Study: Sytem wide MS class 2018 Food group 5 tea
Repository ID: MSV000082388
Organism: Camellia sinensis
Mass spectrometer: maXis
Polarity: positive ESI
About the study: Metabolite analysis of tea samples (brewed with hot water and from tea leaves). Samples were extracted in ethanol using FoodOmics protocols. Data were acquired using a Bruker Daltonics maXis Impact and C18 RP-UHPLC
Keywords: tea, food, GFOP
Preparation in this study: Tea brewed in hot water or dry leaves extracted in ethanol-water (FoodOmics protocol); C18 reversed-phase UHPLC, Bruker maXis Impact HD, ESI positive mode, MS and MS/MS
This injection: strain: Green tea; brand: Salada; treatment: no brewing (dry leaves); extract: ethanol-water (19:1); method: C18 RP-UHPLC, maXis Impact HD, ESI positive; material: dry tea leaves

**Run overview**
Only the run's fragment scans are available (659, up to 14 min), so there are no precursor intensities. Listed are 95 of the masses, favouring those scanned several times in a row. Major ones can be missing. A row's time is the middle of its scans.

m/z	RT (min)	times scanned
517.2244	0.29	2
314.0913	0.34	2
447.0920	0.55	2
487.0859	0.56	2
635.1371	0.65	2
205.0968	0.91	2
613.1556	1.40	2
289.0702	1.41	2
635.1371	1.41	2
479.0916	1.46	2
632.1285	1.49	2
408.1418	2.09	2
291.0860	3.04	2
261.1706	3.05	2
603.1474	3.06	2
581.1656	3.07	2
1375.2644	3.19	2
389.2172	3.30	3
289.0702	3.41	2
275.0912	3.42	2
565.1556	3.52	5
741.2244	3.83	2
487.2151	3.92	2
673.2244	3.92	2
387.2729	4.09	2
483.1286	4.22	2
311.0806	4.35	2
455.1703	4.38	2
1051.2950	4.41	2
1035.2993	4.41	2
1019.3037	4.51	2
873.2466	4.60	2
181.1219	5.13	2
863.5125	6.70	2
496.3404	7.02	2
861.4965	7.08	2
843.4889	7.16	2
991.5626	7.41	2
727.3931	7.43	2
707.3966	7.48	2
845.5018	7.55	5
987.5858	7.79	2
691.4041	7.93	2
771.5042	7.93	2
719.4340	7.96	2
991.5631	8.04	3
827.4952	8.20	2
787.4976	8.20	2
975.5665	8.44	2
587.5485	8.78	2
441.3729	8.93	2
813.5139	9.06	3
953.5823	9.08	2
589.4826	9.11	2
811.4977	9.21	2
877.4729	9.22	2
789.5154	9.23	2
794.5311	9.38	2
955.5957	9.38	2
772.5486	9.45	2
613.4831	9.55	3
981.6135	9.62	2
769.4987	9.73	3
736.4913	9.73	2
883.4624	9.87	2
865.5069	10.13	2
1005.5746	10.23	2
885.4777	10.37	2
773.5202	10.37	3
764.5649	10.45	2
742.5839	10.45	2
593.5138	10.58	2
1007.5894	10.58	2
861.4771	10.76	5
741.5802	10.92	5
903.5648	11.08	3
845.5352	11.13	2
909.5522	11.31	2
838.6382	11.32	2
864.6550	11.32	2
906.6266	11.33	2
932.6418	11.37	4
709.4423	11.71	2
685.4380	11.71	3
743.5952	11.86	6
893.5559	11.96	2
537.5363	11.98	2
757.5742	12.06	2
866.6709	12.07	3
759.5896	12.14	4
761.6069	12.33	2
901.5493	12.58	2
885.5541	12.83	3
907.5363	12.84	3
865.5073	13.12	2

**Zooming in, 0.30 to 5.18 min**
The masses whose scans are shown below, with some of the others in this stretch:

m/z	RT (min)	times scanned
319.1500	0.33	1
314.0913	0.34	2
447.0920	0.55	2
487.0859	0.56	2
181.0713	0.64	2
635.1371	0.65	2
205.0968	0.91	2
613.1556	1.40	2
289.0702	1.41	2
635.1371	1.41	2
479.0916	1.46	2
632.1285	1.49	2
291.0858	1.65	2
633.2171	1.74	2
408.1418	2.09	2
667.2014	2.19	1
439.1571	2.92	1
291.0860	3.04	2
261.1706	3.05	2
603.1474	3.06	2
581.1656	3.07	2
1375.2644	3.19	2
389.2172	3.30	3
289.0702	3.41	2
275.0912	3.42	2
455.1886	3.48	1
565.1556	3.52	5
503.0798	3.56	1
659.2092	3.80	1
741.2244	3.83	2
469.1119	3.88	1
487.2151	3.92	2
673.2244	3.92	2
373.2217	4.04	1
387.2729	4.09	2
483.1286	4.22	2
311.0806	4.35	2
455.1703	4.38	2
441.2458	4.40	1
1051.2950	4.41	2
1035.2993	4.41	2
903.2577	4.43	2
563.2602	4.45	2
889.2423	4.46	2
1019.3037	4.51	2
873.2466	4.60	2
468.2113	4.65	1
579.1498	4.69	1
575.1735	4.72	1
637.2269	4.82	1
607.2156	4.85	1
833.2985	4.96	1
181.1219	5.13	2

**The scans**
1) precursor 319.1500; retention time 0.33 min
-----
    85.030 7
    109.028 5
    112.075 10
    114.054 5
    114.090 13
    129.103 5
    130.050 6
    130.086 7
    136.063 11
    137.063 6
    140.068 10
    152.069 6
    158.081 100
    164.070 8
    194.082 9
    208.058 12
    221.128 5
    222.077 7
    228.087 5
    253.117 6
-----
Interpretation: Best ion formula, uncertain: C13H23N2O7+. (p = 0.69).
Assigned peaks:
253.117: C12H17N2O4+
228.087: C10H14NO5+
221.128: C12H17N2O2+
194.082: C10H12NO3+
164.070: C9H10NO2+
158.081: C7H12NO3+
152.069: C8H10NO2+
136.063: C7H8N2O+•
130.086: C6H12NO2+
130.050: C5H8NO3+
129.103: C6H13N2O+
114.054: C5H8NO2+
112.075: C6H10NO+
109.028: C6H5O2+

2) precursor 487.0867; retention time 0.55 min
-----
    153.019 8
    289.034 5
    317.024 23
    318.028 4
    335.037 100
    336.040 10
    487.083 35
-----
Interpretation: Best ion formula, uncertain: C21H20NaO12+. (p = 0.83).
Assigned peaks:
487.083: C21H20NaO12+ (precursor)
317.024: C13H10NaO8+
289.034: C14H9O7+

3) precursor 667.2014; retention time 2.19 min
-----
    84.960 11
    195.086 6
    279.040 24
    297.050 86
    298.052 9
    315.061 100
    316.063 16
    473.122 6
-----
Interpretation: Formula candidates: C32H37ClN2NaO10+, score 0.08.

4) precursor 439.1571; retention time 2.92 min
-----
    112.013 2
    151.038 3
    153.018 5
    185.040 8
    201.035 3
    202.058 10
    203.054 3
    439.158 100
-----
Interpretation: Ion formula C19H28NaO10+; adduct and structure open. (p = 0.99).
Assigned peaks:
439.158: C19H28NaO10+ (precursor)
203.054: C8H11O6+
201.035: C6H10NaO6+
185.040: C6H10NaO5+
153.018: C7H5O4+
151.038: C8H7O3+

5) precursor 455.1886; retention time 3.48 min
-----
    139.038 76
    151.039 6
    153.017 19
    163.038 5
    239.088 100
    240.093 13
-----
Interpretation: Best ion formula, uncertain: C20H32NaO10+. (p = 0.69).
Assigned peaks:
239.088: C10H16NaO5+
163.038: C9H7O3+
153.017: C7H5O4+
151.039: C8H7O3+
139.038: C7H7O3+

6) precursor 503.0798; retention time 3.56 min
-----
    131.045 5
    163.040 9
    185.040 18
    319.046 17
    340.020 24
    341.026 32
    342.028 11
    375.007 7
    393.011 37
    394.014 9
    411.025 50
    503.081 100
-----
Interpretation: Ion formula C21H20NaO13+; adduct and structure open.

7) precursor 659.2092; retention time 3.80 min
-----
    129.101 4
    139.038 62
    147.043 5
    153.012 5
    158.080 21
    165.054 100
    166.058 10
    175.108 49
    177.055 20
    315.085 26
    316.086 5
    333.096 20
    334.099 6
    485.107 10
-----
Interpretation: Best ion formula, uncertain: C31H35N2O14+. (p = 0.74).
Assigned peaks:
485.107: C24H21O11+
333.096: C17H17O7+
315.085: C17H15O6+
177.055: C10H9O3+
175.108: C7H15N2O3+
165.054: C9H9O3+
158.080: C7H12NO3+
147.043: C9H7O2+
139.038: C7H7O3+
129.101: C6H13N2O+

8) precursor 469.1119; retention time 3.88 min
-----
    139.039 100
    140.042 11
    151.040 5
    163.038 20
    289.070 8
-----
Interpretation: [M+H]+ of C24H20O10; best candidate, uncertain: Epigallocatechin 3-O-caffeate, O=C(C=Cc1ccc(O)c(O)c1)OC1Cc2c(O)cc(O)cc2OC1c1cc(O)c(O)c(O)c1. (p = 0.52). Class: Flavonoids.
Assigned peaks:
289.070: C15H13O6+
163.038: C9H7O3+
139.039: C7H7O3+
Ranked candidates for C24H20O10 [M+H]+:
Epigallocatechin 3-O-caffeate, O=C(C=Cc1ccc(O)c(O)c1)OC1Cc2c(O)cc(O)cc2OC1c1cc(O)c(O)c(O)c1 0.52
other 0.48

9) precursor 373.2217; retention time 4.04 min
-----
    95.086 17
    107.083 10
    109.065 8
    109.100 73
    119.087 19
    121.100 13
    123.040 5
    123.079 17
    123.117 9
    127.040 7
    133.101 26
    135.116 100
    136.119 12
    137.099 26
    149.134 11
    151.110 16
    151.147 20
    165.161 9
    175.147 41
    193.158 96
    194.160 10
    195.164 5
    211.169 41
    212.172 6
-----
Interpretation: C19H33O7+; most likely C19H32O7 as [M+H]+. No structure assigned. (p = 0.97). Class: Fatty Acyls.
Assigned peaks:
211.169: C13H23O2+
193.158: C13H21O+
175.147: C13H19+
151.147: C11H19+
151.110: C10H15O+
135.116: C10H15+
133.101: C10H13+
123.117: C9H15+
123.079: C8H11O+
121.100: C9H13+
109.100: C8H13+
109.065: C7H9O+
95.086: C7H11+
Ranked candidates for C19H32O7 [M+H]+:
CC1=CC(=O)CC(C)(C)C1CCC(C)OC1OC(CO)C(O)C(O)C1O 0.12
other 0.88

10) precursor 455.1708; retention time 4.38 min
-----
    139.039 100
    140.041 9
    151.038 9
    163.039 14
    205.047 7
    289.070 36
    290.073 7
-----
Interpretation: Best ion formula, uncertain: C25H27O8+. (p = 0.76).
Assigned peaks:
289.070: C15H13O6+
163.039: C9H7O3+
151.038: C8H7O3+
139.039: C7H7O3+

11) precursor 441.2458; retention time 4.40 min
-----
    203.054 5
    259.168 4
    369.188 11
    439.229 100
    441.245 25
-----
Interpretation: C21H38NaO8+; most likely C21H38O8 as [M+Na]+. No structure assigned.

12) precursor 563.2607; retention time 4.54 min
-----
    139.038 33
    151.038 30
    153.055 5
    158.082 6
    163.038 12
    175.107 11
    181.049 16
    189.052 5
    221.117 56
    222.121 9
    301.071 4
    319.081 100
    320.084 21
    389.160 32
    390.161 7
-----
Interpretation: Formula candidates: C31H40NaO8+, score 0.21.

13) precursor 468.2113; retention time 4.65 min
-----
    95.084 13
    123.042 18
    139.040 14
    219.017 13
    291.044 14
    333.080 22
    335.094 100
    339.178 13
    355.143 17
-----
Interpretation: Formula candidates: C21H36NNaO7P+, score 0.21.

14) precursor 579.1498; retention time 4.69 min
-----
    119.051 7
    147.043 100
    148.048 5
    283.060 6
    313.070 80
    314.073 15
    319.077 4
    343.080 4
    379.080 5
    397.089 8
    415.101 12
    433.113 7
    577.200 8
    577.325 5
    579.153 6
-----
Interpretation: C30H27O12+; most likely C30H26O12 as [M+H]+. No structure assigned. (p = 0.99). Class: Flavonoids.
Assigned peaks:
579.153: C30H27O12+ (precursor)
433.113: C21H21O10+
415.101: C21H19O9+
397.089: C21H17O8+
379.080: C21H15O7+
343.080: C18H15O7+
313.070: C17H13O6+
283.060: C16H11O5+
147.043: C9H7O2+
Ranked candidates for C30H26O12 [M+H]+:
Vitexin 2''-O-p-coumarate, O=C(C=Cc1ccc(O)cc1)OC1C(c2c(O)cc(O)c3c(=O)cc(-c4ccc(O)cc4)oc23)OC(CO)C(O)C1O 0.32
O=C(C=Cc1ccc(O)cc1)OCC1OC(c2c(O)cc(O)c3c(=O)cc(-c4ccc(O)cc4)oc23)C(O)C(O)C1O (in silico) 0.14
other 0.54

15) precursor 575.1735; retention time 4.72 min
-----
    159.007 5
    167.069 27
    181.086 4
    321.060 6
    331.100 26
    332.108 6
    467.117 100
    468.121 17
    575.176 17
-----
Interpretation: Likely benzyl 2-neohesperidosyloxy-6-hydroxybenzoate, CC1OC(OC2C(Oc3cccc(O)c3C(=O)OCc3ccccc3)OC(CO)C(O)C2O)C(O)C(O)C1O or a close isomer (C26H32O13, [M+Na]+). (p = 0.78).
Assigned peaks:
575.176: C26H32NaO13+ (precursor)
321.060: C15H13O8+
181.086: C10H13O3+
167.069: C9H11O3+
Ranked candidates for C26H32O13 [M+Na]+:
benzyl 2-neohesperidosyloxy-6-hydroxybenzoate, CC1OC(OC2C(Oc3cccc(O)c3C(=O)OCc3ccccc3)OC(CO)C(O)C2O)C(O)C(O)C1O 0.11
other 0.89

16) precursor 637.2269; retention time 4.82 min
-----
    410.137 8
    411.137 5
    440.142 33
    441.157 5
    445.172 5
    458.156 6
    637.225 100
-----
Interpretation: Formula candidates: C38H39O5P2+, score 0.12.

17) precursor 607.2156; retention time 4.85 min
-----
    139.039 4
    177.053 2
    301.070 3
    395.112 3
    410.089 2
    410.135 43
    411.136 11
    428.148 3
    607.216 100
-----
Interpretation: C31H36NaO11+; most likely C31H36O11 as [M+Na]+. No structure assigned. (p = 0.94). Class: Furanoid lignans.
Assigned peaks:
607.216: C31H36NaO11+ (precursor)
395.112: C22H19O7+
301.070: C16H13O6+
177.053: C8H10NaO3+
139.039: C7H7O3+
Ranked candidates for C31H36O11 [M+Na]+:
buddlenol B, COc1cc(C(O)C(CO)Oc2c(OC)cc(C3Oc4c(OC)cc(C=CCO)cc4C3CO)cc2OC)ccc1O 0.25
Hedyotol C, COc1cc(C(O)C(CO)Oc2c(OC)cc(C3OCC4C(c5ccc(O)c(OC)c5)OCC34)cc2OC)ccc1O 0.23
other 0.52

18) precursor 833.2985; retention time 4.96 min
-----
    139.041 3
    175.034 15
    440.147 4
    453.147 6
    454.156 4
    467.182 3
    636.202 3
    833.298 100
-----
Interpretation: Best ion formula, uncertain: C42H50NaO16+. (p = 0.85)

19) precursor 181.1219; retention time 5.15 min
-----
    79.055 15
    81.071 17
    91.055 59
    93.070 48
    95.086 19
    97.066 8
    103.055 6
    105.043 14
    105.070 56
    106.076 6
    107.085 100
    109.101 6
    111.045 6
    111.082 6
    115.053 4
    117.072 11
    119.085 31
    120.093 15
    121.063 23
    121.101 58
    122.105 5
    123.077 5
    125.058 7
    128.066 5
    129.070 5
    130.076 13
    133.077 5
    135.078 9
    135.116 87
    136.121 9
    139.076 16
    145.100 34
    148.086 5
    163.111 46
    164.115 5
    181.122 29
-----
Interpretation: C11H17O2+; most likely C11H16O2 as [M+H]+. No structure assigned. (p = 0.99).
Assigned peaks:
181.122: C11H17O2+ (precursor)
163.111: C11H15O+
145.100: C11H13+
139.076: C8H11O2+
135.116: C10H15+
129.070: C10H9+
121.101: C9H13+
121.063: C8H9O+
120.093: C9H12+•
119.085: C9H11+
115.053: C9H7+
111.045: C6H7O2+
109.101: C8H13+
107.085: C8H11+
105.070: C8H9+
103.055: C8H7+
97.066: C6H9O+
95.086: C7H11+
93.070: C7H9+
91.055: C7H7+
Ranked candidates for C11H16O2 [M+H]+:
Dihydroactinidiolide, CC1(C)CCCC2(C)OC(=O)C=C12 0.14
other 0.86

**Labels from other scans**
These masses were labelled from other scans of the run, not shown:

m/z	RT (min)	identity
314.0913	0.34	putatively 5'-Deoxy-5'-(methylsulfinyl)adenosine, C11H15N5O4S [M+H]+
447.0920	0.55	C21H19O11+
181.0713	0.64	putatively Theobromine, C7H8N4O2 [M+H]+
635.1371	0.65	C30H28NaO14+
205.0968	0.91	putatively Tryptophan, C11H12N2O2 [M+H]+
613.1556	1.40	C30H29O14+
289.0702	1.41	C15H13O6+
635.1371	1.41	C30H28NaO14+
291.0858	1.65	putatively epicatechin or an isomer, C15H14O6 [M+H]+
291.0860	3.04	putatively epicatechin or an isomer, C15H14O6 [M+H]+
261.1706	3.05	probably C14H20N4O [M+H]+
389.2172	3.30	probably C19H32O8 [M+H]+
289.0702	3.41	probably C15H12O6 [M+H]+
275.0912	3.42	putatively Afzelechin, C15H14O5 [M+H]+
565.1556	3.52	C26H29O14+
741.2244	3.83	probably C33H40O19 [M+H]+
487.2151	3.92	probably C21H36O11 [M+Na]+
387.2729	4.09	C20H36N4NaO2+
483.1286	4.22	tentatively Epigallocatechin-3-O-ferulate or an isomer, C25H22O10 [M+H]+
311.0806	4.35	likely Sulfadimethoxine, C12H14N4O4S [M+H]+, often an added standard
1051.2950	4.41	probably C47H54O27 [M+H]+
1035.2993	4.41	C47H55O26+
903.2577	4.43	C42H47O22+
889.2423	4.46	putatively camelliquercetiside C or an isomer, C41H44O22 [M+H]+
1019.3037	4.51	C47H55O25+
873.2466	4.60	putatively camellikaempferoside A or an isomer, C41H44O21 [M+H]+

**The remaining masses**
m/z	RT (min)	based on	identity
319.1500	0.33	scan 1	tentatively C13H23N2O7+
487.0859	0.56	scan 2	tentatively C21H20NaO12+
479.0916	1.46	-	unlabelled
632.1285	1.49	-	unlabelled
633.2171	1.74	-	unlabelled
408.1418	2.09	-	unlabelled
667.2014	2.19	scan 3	unlabelled
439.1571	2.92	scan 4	C19H28NaO10+
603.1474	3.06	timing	probably [2M+Na]+ of the molecule that gives 291.0860 (putatively epicatechin or an isomer)
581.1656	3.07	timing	probably [2M+H]+ of the molecule that gives 291.0860 (putatively epicatechin or an isomer)
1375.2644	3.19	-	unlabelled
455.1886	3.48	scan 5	tentatively C20H32NaO10+
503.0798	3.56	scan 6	probably C21H20NaO13+
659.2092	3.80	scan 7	tentatively C31H35N2O14+
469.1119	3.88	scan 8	tentatively Epigallocatechin 3-O-caffeate, C24H20O10 [M+H]+
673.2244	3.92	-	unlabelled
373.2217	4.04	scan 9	probably C19H32O7 [M+H]+
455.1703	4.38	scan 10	tentatively C25H27O8+
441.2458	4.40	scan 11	probably C21H38O8 [M+Na]+
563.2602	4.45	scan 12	unlabelled
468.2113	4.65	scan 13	unlabelled
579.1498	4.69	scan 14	probably C30H26O12 [M+H]+
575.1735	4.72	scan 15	likely benzyl 2-neohesperidosyloxy-6-hydroxybenzoate or an isomer, C26H32O13 [M+Na]+
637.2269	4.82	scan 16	unlabelled
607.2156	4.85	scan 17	probably C31H36O11 [M+Na]+
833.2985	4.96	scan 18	tentatively C42H50NaO16+
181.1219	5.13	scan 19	probably C11H16O2 [M+H]+

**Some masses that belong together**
- At 3.04 min, 3 masses probably come from one molecule, putatively epicatechin or an isomer (C15H14O6): 291.0860 [M+H]+, 581.1656 [2M+H]+ and 603.1474 [2M+Na]+.